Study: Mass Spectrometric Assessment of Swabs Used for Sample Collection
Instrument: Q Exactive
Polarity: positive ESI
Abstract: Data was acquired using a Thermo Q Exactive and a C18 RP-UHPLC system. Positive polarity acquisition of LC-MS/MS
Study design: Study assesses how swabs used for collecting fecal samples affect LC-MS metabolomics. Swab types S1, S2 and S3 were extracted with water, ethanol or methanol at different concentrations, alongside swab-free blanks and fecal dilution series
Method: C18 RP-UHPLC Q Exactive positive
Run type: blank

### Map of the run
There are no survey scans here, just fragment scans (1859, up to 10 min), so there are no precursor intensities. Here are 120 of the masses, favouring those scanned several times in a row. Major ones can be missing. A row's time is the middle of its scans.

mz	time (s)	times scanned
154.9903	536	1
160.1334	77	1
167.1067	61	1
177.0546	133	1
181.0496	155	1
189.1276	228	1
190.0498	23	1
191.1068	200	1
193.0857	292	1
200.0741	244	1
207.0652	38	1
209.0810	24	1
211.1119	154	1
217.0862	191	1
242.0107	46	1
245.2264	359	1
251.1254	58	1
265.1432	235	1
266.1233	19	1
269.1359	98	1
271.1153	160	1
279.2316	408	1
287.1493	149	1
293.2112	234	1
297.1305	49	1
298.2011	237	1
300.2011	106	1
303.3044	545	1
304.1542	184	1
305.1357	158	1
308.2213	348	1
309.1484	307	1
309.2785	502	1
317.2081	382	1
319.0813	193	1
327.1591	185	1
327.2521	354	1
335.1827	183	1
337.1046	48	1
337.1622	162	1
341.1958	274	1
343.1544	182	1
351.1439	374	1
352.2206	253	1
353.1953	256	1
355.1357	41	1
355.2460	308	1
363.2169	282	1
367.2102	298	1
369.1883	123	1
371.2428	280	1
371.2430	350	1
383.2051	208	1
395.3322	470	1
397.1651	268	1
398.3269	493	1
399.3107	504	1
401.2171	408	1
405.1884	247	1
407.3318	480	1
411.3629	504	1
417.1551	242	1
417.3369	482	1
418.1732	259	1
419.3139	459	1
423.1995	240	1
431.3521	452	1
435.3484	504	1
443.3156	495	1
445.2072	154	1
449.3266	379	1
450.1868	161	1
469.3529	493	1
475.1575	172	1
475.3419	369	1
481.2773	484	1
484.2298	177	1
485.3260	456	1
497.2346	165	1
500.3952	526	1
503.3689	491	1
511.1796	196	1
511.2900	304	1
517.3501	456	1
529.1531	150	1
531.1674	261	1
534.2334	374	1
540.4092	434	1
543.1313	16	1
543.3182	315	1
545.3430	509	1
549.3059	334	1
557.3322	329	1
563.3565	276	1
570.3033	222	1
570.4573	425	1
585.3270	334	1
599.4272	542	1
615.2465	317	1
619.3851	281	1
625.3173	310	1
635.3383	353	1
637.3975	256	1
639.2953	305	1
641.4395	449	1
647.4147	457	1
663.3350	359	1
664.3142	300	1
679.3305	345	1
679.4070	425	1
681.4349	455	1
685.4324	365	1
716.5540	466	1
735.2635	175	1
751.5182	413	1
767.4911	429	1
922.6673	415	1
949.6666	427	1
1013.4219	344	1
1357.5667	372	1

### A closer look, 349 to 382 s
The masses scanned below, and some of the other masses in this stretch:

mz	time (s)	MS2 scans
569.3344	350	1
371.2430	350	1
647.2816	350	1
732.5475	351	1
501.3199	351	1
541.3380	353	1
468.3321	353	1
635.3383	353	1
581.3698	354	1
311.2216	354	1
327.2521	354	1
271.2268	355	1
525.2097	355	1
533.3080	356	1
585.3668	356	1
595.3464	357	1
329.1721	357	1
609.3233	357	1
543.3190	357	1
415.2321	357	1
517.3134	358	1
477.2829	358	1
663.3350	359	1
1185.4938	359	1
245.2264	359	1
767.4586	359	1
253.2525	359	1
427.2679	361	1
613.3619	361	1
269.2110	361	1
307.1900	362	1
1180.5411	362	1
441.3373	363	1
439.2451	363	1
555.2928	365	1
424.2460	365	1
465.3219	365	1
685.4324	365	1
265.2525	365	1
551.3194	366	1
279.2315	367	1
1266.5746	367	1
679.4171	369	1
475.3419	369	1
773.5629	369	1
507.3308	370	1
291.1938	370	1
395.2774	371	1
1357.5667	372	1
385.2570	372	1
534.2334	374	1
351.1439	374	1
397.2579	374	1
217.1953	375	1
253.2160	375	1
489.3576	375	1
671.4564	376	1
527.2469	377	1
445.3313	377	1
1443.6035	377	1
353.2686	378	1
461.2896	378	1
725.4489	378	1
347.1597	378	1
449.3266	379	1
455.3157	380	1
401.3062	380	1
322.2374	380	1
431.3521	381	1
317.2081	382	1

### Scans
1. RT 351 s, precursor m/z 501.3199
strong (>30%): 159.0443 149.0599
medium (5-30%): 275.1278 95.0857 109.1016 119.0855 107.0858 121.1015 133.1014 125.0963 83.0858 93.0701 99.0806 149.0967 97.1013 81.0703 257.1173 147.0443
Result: The ion is C30H45O6+.
Peaks: 81.0703: C6H9+; 83.0858: C6H11+; 93.0701: C7H9+; 95.0857: C7H11+; 97.1013: C7H13+; 99.0806: C6H11O+; 107.0858: C8H11+; 109.1016: C8H13+; 119.0855: C9H11+; 147.0443: C9H7O2+; 149.0599: C9H9O2+; 149.0967: C10H13O+; 159.0443: C10H7O2+; 257.1173: C16H17O3+; 275.1278: C16H19O4+

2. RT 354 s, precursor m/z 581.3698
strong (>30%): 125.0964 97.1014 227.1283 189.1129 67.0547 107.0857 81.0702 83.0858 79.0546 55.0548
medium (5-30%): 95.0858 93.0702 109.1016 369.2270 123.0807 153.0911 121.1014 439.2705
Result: The ion is C32H53O9+.
Peaks: 55.0548: C4H7+; 67.0547: C5H7+; 79.0546: C6H7+; 81.0702: C6H9+; 83.0858: C6H11+; 93.0702: C7H9+; 95.0858: C7H11+; 97.1014: C7H13+; 107.0857: C8H11+; 109.1016: C8H13+; 123.0807: C8H11O+; 153.0911: C9H13O2+; 189.1129: C9H17O4+; 227.1283: C12H19O4+; 369.2270: C20H33O6+; 439.2705: C24H39O7+

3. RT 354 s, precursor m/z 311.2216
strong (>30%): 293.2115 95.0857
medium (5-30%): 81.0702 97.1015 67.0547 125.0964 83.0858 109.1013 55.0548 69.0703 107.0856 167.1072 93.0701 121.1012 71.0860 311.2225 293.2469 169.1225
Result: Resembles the [M+H-H2O]+ spectrum of FA 18:1;O2 (m/z 297.2424); the precursor differs by +O -H2. That gives C18H31O4+. The formula is firmer than the structure.
Peaks: 55.0548: C4H7+; 67.0547: C5H7+; 69.0703: C5H9+; 71.0860: C5H11+; 81.0702: C6H9+; 83.0858: C6H11+; 93.0701: C7H9+; 95.0857: C7H11+; 97.1015: C7H13+; 107.0856: C8H11+; 109.1013: C8H13+; 167.1072: C10H15O2+; 293.2115: C18H29O3+ (H2O lost); 311.2225: precursor

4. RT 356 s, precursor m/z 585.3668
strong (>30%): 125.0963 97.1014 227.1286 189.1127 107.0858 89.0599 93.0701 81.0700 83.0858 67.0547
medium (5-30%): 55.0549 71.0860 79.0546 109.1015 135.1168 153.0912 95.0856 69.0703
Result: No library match. Candidate ion formulas, none certain: C30H54N2O7P+, score 0.19. Low-mass fragments fit 135.1168 C10H15+, 109.1015 C8H13+, 107.0858 C8H11+, 97.1014 C7H13+, 95.0856 C7H11+, 93.0701 C7H9+, 89.0599 C4H9O2+, 83.0858 C6H11+, 81.0700 C6H9+, 79.0546 C6H7+, 71.0860 C5H11+, 69.0703 C5H9+, 67.0547 C5H7+, 55.0549 C4H7+.

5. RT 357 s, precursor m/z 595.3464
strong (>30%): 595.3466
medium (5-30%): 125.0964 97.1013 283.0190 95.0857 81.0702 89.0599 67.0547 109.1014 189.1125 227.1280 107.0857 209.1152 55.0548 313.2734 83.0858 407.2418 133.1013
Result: Ion formula probably C32H51O10+. This scan alone may not settle the call.
Peaks: 55.0548: C4H7+; 67.0547: C5H7+; 81.0702: C6H9+; 83.0858: C6H11+; 89.0599: C4H9O2+; 95.0857: C7H11+; 97.1013: C7H13+; 107.0857: C8H11+; 109.1014: C8H13+; 189.1125: C9H17O4+; 227.1280: C12H19O4+; 313.2734: C19H37O3+; 407.2418: C23H35O6+; 595.3466: precursor

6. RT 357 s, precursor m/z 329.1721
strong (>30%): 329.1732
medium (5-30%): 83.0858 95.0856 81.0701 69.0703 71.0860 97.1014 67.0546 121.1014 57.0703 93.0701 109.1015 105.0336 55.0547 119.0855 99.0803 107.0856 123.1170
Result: The ion is C18H26NaO4+. Another ion of the same compound would help confirm this.
Peaks: 55.0547: C4H7+; 57.0703: C4H9+; 67.0546: C5H7+; 69.0703: C5H9+; 71.0860: C5H11+; 81.0701: C6H9+; 83.0858: C6H11+; 93.0701: C7H9+; 95.0856: C7H11+; 97.1014: C7H13+; 99.0803: C6H11O+; 105.0336: C7H5O+; 107.0856: C8H11+; 109.1015: C8H13+; 119.0855: C9H11+; 123.1170: C9H15+; 329.1732: precursor

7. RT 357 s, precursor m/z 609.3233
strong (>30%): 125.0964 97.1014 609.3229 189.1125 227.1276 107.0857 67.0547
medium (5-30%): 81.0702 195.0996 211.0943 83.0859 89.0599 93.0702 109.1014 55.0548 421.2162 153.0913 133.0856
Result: Ion formula probably C30H50NaO11+.
Peaks: 55.0548: C4H7+; 67.0547: C5H7+; 81.0702: C6H9+; 83.0859: C6H11+; 89.0599: C4H9O2+; 93.0702: C7H9+; 97.1014: C7H13+; 107.0857: C8H11+; 109.1014: C8H13+; 153.0913: C9H13O2+; 189.1125: C9H17O4+; 195.0996: C9H16NaO3+; 211.0943: C9H16NaO4+; 227.1276: C12H19O4+; 609.3229: precursor

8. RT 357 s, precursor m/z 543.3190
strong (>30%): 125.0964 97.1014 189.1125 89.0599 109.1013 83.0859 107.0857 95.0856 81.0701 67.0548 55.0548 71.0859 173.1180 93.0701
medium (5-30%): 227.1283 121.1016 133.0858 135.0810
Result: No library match. Candidate ion formulas, none certain: C28H47O10+, score 0.22; C27H48N2O7P+, score 0.14. Low-mass fragments fit 173.1180 C9H17O3+, 135.0810 C9H11O+, 109.1013 C8H13+, 107.0857 C8H11+, 97.1014 C7H13+, 95.0856 C7H11+, 93.0701 C7H9+, 89.0599 C4H9O2+, 83.0859 C6H11+, 81.0701 C6H9+, 71.0859 C5H11+, 67.0548 C5H7+, 55.0548 C4H7+.

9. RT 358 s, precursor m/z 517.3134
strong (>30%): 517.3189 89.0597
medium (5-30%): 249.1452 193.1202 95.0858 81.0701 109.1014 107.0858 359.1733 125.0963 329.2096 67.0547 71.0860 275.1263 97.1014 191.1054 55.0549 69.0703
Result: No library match. Formula: undetermined. Low-mass fragments fit 109.1014 C8H13+, 107.0858 C8H11+, 97.1014 C7H13+, 95.0858 C7H11+, 89.0597 C4H9O2+, 81.0701 C6H9+, 71.0860 C5H11+, 69.0703 C5H9+, 67.0547 C5H7+, 55.0549 C4H7+.

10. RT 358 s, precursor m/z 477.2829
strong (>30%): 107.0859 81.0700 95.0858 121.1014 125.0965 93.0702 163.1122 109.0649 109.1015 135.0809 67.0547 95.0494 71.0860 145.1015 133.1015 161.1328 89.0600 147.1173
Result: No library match. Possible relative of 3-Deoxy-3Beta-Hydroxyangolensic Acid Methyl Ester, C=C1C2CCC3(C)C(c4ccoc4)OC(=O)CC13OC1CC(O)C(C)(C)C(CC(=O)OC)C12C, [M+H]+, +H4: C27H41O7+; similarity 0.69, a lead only. Candidate ion formulas, none certain: C27H41O7+, score 0.23. Low-mass fragments fit 163.1122 C11H15O+, 161.1328 C12H17+, 147.1173 C11H15+, 145.1015 C11H13+, 135.0809 C9H11O+, 109.1015 C8H13+, 109.0649 C7H9O+, 107.0859 C8H11+, 95.0858 C7H11+, 95.0494 C6H7O+, 93.0702 C7H9+, 89.0600 C4H9O2+, 81.0700 C6H9+, 71.0860 C5H11+, 67.0547 C5H7+.

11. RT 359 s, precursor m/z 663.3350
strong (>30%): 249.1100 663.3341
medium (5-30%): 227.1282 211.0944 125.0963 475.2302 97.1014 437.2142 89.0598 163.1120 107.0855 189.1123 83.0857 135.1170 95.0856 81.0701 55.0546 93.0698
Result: Likely formula C33H52O12 ([M+Na]+, ion C33H52NaO12+). Another ion of the same compound would help confirm this.
Peaks: 55.0546: C4H7+; 81.0701: C6H9+; 83.0857: C6H11+; 89.0598: C4H9O2+; 93.0698: C7H9+; 95.0856: C7H11+; 97.1014: C7H13+; 107.0855: C8H11+; 135.1170: C10H15+; 163.1120: C11H15O+; 189.1123: C9H17O4+; 211.0944: C9H16NaO4+; 227.1282: C12H19O4+; 249.1100: C12H18NaO4+; 437.2142: C21H34NaO8+; 475.2302: C24H36NaO8+; 663.3341: precursor

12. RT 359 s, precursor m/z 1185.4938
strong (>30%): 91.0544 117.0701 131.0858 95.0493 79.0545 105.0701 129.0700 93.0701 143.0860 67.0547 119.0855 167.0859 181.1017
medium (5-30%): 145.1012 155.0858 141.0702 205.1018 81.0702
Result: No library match. Formula: undetermined. Low-mass fragments fit 155.0858 C12H11+, 145.1012 C11H13+, 143.0860 C11H11+, 141.0702 C11H9+, 131.0858 C10H11+, 129.0700 C10H9+, 119.0855 C9H11+, 117.0701 C9H9+, 105.0701 C8H9+, 95.0493 C6H7O+, 93.0701 C7H9+, 91.0544 C7H7+, 81.0702 C6H9+, 79.0545 C6H7+, 67.0547 C5H7+.

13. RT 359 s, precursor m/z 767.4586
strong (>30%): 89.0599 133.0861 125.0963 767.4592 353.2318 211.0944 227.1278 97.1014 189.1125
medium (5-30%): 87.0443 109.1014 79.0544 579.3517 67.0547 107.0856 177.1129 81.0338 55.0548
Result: Ion formula probably C39H68NaO13+. Another ion of the same compound would help confirm this.
Peaks: 55.0548: C4H7+; 67.0547: C5H7+; 79.0544: C6H7+; 81.0338: C5H5O+; 87.0443: C4H7O2+; 89.0599: C4H9O2+; 97.1014: C7H13+; 107.0856: C8H11+; 109.1014: C8H13+; 177.1129: C8H17O4+; 189.1125: C9H17O4+; 211.0944: C9H16NaO4+; 227.1278: C12H19O4+; 767.4592: precursor

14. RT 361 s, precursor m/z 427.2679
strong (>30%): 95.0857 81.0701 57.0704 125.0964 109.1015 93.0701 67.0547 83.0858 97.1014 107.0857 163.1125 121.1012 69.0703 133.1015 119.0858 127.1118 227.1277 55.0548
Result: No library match. Candidate ion formulas, none certain: C23H39O7+, score 0.47. Low-mass fragments fit 163.1125 C11H15O+, 127.1118 C8H15O+, 119.0858 C9H11+, 109.1015 C8H13+, 107.0857 C8H11+, 97.1014 C7H13+, 95.0857 C7H11+, 93.0701 C7H9+, 83.0858 C6H11+, 81.0701 C6H9+, 69.0703 C5H9+, 67.0547 C5H7+, 57.0704 C4H9+, 55.0548 C4H7+.

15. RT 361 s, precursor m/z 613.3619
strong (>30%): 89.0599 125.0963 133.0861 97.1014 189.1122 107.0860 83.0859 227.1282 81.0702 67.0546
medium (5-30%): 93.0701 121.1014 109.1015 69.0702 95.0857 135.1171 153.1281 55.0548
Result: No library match. Formula: undetermined. Low-mass fragments fit 153.1281 C10H17O+, 135.1171 C10H15+, 109.1015 C8H13+, 107.0860 C8H11+, 97.1014 C7H13+, 95.0857 C7H11+, 93.0701 C7H9+, 89.0599 C4H9O2+, 83.0859 C6H11+, 81.0702 C6H9+, 69.0702 C5H9+, 67.0546 C5H7+, 55.0548 C4H7+.

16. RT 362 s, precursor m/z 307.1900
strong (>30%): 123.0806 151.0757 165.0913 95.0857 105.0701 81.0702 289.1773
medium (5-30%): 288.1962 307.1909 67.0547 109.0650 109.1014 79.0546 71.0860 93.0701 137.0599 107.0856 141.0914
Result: The ion is C18H27O4+.
Peaks: 67.0547: C5H7+; 71.0860: C5H11+; 79.0546: C6H7+; 81.0702: C6H9+; 93.0701: C7H9+; 95.0857: C7H11+; 105.0701: C8H9+; 107.0856: C8H11+; 109.0650: C7H9O+; 109.1014: C8H13+; 123.0806: C8H11O+; 137.0599: C8H9O2+; 141.0914: C8H13O2+; 151.0757: C9H11O2+; 165.0913: C10H13O2+; 307.1909: precursor

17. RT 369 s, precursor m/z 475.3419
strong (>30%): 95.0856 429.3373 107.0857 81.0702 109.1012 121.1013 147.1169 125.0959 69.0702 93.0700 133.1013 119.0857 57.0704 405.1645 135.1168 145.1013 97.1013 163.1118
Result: The ion is C29H47O5+.
Peaks: 57.0704: C4H9+; 69.0702: C5H9+; 81.0702: C6H9+; 93.0700: C7H9+; 95.0856: C7H11+; 97.1013: C7H13+; 107.0857: C8H11+; 109.1012: C8H13+; 119.0857: C9H11+; 135.1168: C10H15+; 145.1013: C11H13+; 147.1169: C11H15+; 163.1118: C11H15O+; 429.3373: C28H45O3+ (CH2O2 lost)

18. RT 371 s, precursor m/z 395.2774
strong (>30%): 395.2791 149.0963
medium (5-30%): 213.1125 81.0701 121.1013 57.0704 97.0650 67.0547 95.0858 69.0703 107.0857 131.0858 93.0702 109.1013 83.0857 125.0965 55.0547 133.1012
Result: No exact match. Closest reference: FA 20:3;O2 ([M+H]+ 339.2530), shifted by +56.0262 (+C3H4O). Formula C23H38O5, [M+H]+. The link is tentative.
Peaks: 55.0547: C4H7+; 57.0704: C4H9+; 67.0547: C5H7+; 69.0703: C5H9+; 81.0701: C6H9+; 83.0857: C6H11+; 93.0702: C7H9+; 95.0858: C7H11+; 97.0650: C6H9O+; 107.0857: C8H11+; 109.1013: C8H13+; 131.0858: C10H11+; 149.0963: C10H13O+; 395.2791: precursor

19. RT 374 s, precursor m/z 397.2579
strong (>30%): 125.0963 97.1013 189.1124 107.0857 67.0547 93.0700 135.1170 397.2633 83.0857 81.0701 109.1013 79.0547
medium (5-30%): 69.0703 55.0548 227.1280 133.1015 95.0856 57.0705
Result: Ion formula probably C22H37O6+.
Peaks: 55.0548: C4H7+; 57.0705: C4H9+; 67.0547: C5H7+; 69.0703: C5H9+; 79.0547: C6H7+; 81.0701: C6H9+; 83.0857: C6H11+; 93.0700: C7H9+; 95.0856: C7H11+; 97.1013: C7H13+; 107.0857: C8H11+; 109.1013: C8H13+; 135.1170: C10H15+; 189.1124: C9H17O4+; 227.1280: C12H19O4+; 397.2633: precursor

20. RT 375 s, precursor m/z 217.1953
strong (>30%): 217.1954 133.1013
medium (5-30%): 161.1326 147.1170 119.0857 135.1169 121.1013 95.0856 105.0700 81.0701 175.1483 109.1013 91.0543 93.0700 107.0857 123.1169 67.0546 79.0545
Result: The ion is C16H25+.
Peaks: 67.0546: C5H7+; 79.0545: C6H7+; 81.0701: C6H9+; 91.0543: C7H7+; 93.0700: C7H9+; 95.0856: C7H11+; 105.0700: C8H9+; 107.0857: C8H11+; 109.1013: C8H13+; 119.0857: C9H11+ (C7H14 lost); 123.1169: C9H15+ (C7H10 lost); 135.1169: C10H15+ (C6H10 lost); 147.1170: C11H15+ (C5H10 lost); 161.1326: C12H17+ (C4H8 lost); 175.1483: C13H19+ (C3H6 lost); 217.1954: precursor

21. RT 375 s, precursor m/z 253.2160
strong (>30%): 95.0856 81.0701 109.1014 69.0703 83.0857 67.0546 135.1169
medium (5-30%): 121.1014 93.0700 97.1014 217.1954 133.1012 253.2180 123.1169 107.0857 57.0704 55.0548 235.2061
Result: The ion is C16H29O2+. Likely class: Fatty Acyls.
Peaks: 55.0548: C4H7+; 57.0704: C4H9+; 67.0546: C5H7+; 69.0703: C5H9+; 81.0701: C6H9+; 83.0857: C6H11+; 93.0700: C7H9+; 95.0856: C7H11+; 97.1014: C7H13+; 107.0857: C8H11+; 109.1014: C8H13+; 123.1169: C9H15+; 135.1169: C10H15+; 217.1954: C16H25+ (2 H2O lost); 235.2061: C16H27O+ (H2O lost); 253.2180: precursor

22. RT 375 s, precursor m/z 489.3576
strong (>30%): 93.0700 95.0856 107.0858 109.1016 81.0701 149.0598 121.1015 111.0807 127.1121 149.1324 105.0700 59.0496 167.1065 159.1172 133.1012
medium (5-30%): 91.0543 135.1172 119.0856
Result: The ion is C30H49O5+.
Peaks: 59.0496: C3H7O+; 81.0701: C6H9+; 91.0543: C7H7+; 93.0700: C7H9+; 95.0856: C7H11+; 105.0700: C8H9+; 107.0858: C8H11+; 109.1016: C8H13+; 111.0807: C7H11O+; 119.0856: C9H11+; 127.1121: C8H15O+; 135.1172: C10H15+; 149.0598: C9H9O2+; 149.1324: C11H17+; 159.1172: C12H15+; 167.1065: C10H15O2+

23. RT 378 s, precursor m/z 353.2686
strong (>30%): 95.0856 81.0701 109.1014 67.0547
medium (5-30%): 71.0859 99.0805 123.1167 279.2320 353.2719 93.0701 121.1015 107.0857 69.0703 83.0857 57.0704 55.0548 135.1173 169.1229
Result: Probably MG 18:3, C21H36O4, as [M+H]+.
Peaks: 55.0548: C4H7+; 57.0704: C4H9+; 67.0547: C5H7+; 69.0703: C5H9+; 71.0859: C5H11+; 81.0701: C6H9+; 83.0857: C6H11+; 93.0701: C7H9+; 95.0856: C7H11+; 99.0805: C6H11O+; 107.0857: C8H11+; 109.1014: C8H13+; 123.1167: C9H15+; 135.1173: C10H15+; 169.1229: C10H17O2+; 279.2320: C18H31O2+ (C3H6O2 lost); 353.2719: precursor

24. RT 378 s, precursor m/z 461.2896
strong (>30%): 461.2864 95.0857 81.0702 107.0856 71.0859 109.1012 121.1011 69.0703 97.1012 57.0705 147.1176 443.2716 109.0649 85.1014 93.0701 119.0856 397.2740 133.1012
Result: Formula C25H42O6 ([M+Na]+), rings plus double bonds: 5. No structure assigned.
Peaks: 57.0705: C4H9+; 69.0703: C5H9+; 71.0859: C5H11+; 81.0702: C6H9+; 85.1014: C6H13+; 93.0701: C7H9+; 95.0857: C7H11+; 97.1012: C7H13+; 107.0856: C8H11+; 109.0649: C7H9O+; 109.1012: C8H13+; 119.0856: C9H11+; 147.1176: C11H15+; 461.2864: precursor

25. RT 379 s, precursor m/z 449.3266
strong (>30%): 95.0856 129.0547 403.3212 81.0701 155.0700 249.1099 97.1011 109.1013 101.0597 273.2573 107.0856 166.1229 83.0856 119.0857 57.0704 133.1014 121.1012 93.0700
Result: The ion is best explained as C27H45O5+.
Peaks: 57.0704: C4H9+; 81.0701: C6H9+; 83.0856: C6H11+; 93.0700: C7H9+; 95.0856: C7H11+; 97.1011: C7H13+; 101.0597: C5H9O2+; 107.0856: C8H11+; 109.1013: C8H13+; 119.0857: C9H11+; 129.0547: C6H9O3+; 155.0700: C8H11O3+; 273.2573: C20H33+; 403.3212: C26H43O3+ (CH2O2 lost)

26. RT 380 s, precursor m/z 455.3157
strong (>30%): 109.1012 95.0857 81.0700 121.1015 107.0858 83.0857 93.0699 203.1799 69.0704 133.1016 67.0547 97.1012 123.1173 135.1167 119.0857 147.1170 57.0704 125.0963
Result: The ion is C29H43O4+.
Peaks: 57.0704: C4H9+; 67.0547: C5H7+; 69.0704: C5H9+; 81.0700: C6H9+; 83.0857: C6H11+; 93.0699: C7H9+; 95.0857: C7H11+; 97.1012: C7H13+; 107.0858: C8H11+; 109.1012: C8H13+; 119.0857: C9H11+; 123.1173: C9H15+; 135.1167: C10H15+; 147.1170: C11H15+; 203.1799: C15H23+

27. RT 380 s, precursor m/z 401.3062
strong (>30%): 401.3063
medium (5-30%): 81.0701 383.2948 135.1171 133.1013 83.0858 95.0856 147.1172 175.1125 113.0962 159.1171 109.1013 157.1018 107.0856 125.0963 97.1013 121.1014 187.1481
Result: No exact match. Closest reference: Obeticholic acid, CCC1C(O)C2C3CCC(C(C)CCC(=O)O)C3(C)CCC2C2(C)CCC(O)CC12 ([M+H-H2O]+ 403.3207), shifted by -2.0157 (-H2). That gives C26H41O3+. The formula is firmer than the structure.
Peaks: 81.0701: C6H9+; 83.0858: C6H11+; 95.0856: C7H11+; 97.1013: C7H13+; 107.0856: C8H11+; 109.1013: C8H13+; 135.1171: C10H15+; 147.1172: C11H15+; 157.1018: C12H13+; 159.1171: C12H15+; 175.1125: C12H15O+; 187.1481: C14H19+; 401.3063: precursor

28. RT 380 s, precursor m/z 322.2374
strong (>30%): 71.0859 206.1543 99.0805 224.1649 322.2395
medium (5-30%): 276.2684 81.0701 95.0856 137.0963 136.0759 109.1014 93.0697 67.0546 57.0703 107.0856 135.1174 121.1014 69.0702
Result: The ion is C19H32NO3+.
Peaks: 57.0703: C4H9+; 67.0546: C5H7+; 69.0702: C5H9+; 71.0859: C5H11+; 81.0701: C6H9+; 93.0697: C7H9+; 95.0856: C7H11+; 99.0805: C6H11O+; 107.0856: C8H11+; 109.1014: C8H13+; 135.1174: C10H15+; 136.0759: C8H10NO+; 137.0963: C9H13O+; 206.1543: C13H20NO+; 224.1649: C13H22NO2+ (C6H10O lost); 322.2395: precursor

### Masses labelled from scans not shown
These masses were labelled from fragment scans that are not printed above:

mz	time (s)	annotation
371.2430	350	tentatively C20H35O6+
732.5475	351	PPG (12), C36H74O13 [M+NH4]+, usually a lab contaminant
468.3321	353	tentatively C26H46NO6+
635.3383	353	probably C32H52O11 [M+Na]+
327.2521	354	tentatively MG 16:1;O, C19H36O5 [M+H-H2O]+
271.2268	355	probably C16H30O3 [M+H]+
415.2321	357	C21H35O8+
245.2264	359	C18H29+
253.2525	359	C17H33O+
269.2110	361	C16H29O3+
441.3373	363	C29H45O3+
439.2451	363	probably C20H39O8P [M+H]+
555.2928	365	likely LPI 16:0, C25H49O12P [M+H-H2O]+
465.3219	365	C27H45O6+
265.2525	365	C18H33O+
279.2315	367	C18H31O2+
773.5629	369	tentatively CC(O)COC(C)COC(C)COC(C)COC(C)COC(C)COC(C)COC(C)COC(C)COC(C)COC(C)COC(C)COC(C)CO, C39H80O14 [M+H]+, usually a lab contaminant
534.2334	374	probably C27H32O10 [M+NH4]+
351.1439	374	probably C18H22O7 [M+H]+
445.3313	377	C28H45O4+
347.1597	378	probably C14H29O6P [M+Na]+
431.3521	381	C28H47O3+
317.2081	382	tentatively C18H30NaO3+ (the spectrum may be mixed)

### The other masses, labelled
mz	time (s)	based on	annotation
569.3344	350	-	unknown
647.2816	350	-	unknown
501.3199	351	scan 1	C30H45O6+
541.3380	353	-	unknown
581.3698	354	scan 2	C32H53O9+
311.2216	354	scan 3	C18H31O4+
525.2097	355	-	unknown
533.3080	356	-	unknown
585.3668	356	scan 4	unknown
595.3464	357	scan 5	tentatively C32H51O10+
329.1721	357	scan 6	probably C18H26NaO4+
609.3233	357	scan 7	tentatively C30H50NaO11+
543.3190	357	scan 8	unknown
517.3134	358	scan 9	unknown
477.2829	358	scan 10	unknown
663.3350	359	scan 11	probably C33H52O12 [M+Na]+
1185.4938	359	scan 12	unknown
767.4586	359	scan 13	tentatively C39H68NaO13+
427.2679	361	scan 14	unknown
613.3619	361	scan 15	unknown
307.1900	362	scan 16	C18H27O4+
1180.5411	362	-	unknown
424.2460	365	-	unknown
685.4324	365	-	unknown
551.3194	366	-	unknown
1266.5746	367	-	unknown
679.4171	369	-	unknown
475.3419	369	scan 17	C29H47O5+
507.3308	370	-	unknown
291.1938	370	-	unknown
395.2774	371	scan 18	probably C23H38O5 [M+H]+
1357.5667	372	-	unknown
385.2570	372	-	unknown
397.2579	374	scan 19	tentatively C22H37O6+
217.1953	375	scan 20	C16H25+
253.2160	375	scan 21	C16H29O2+
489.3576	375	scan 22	C30H49O5+
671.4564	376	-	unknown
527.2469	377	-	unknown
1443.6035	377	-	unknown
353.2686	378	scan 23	likely MG 18:3, C21H36O4 [M+H]+
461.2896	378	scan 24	probably C25H42O6 [M+Na]+
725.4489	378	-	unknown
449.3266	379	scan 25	C27H45O5+
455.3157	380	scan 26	C29H43O4+
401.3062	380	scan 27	C26H41O3+
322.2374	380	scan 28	C19H32NO3+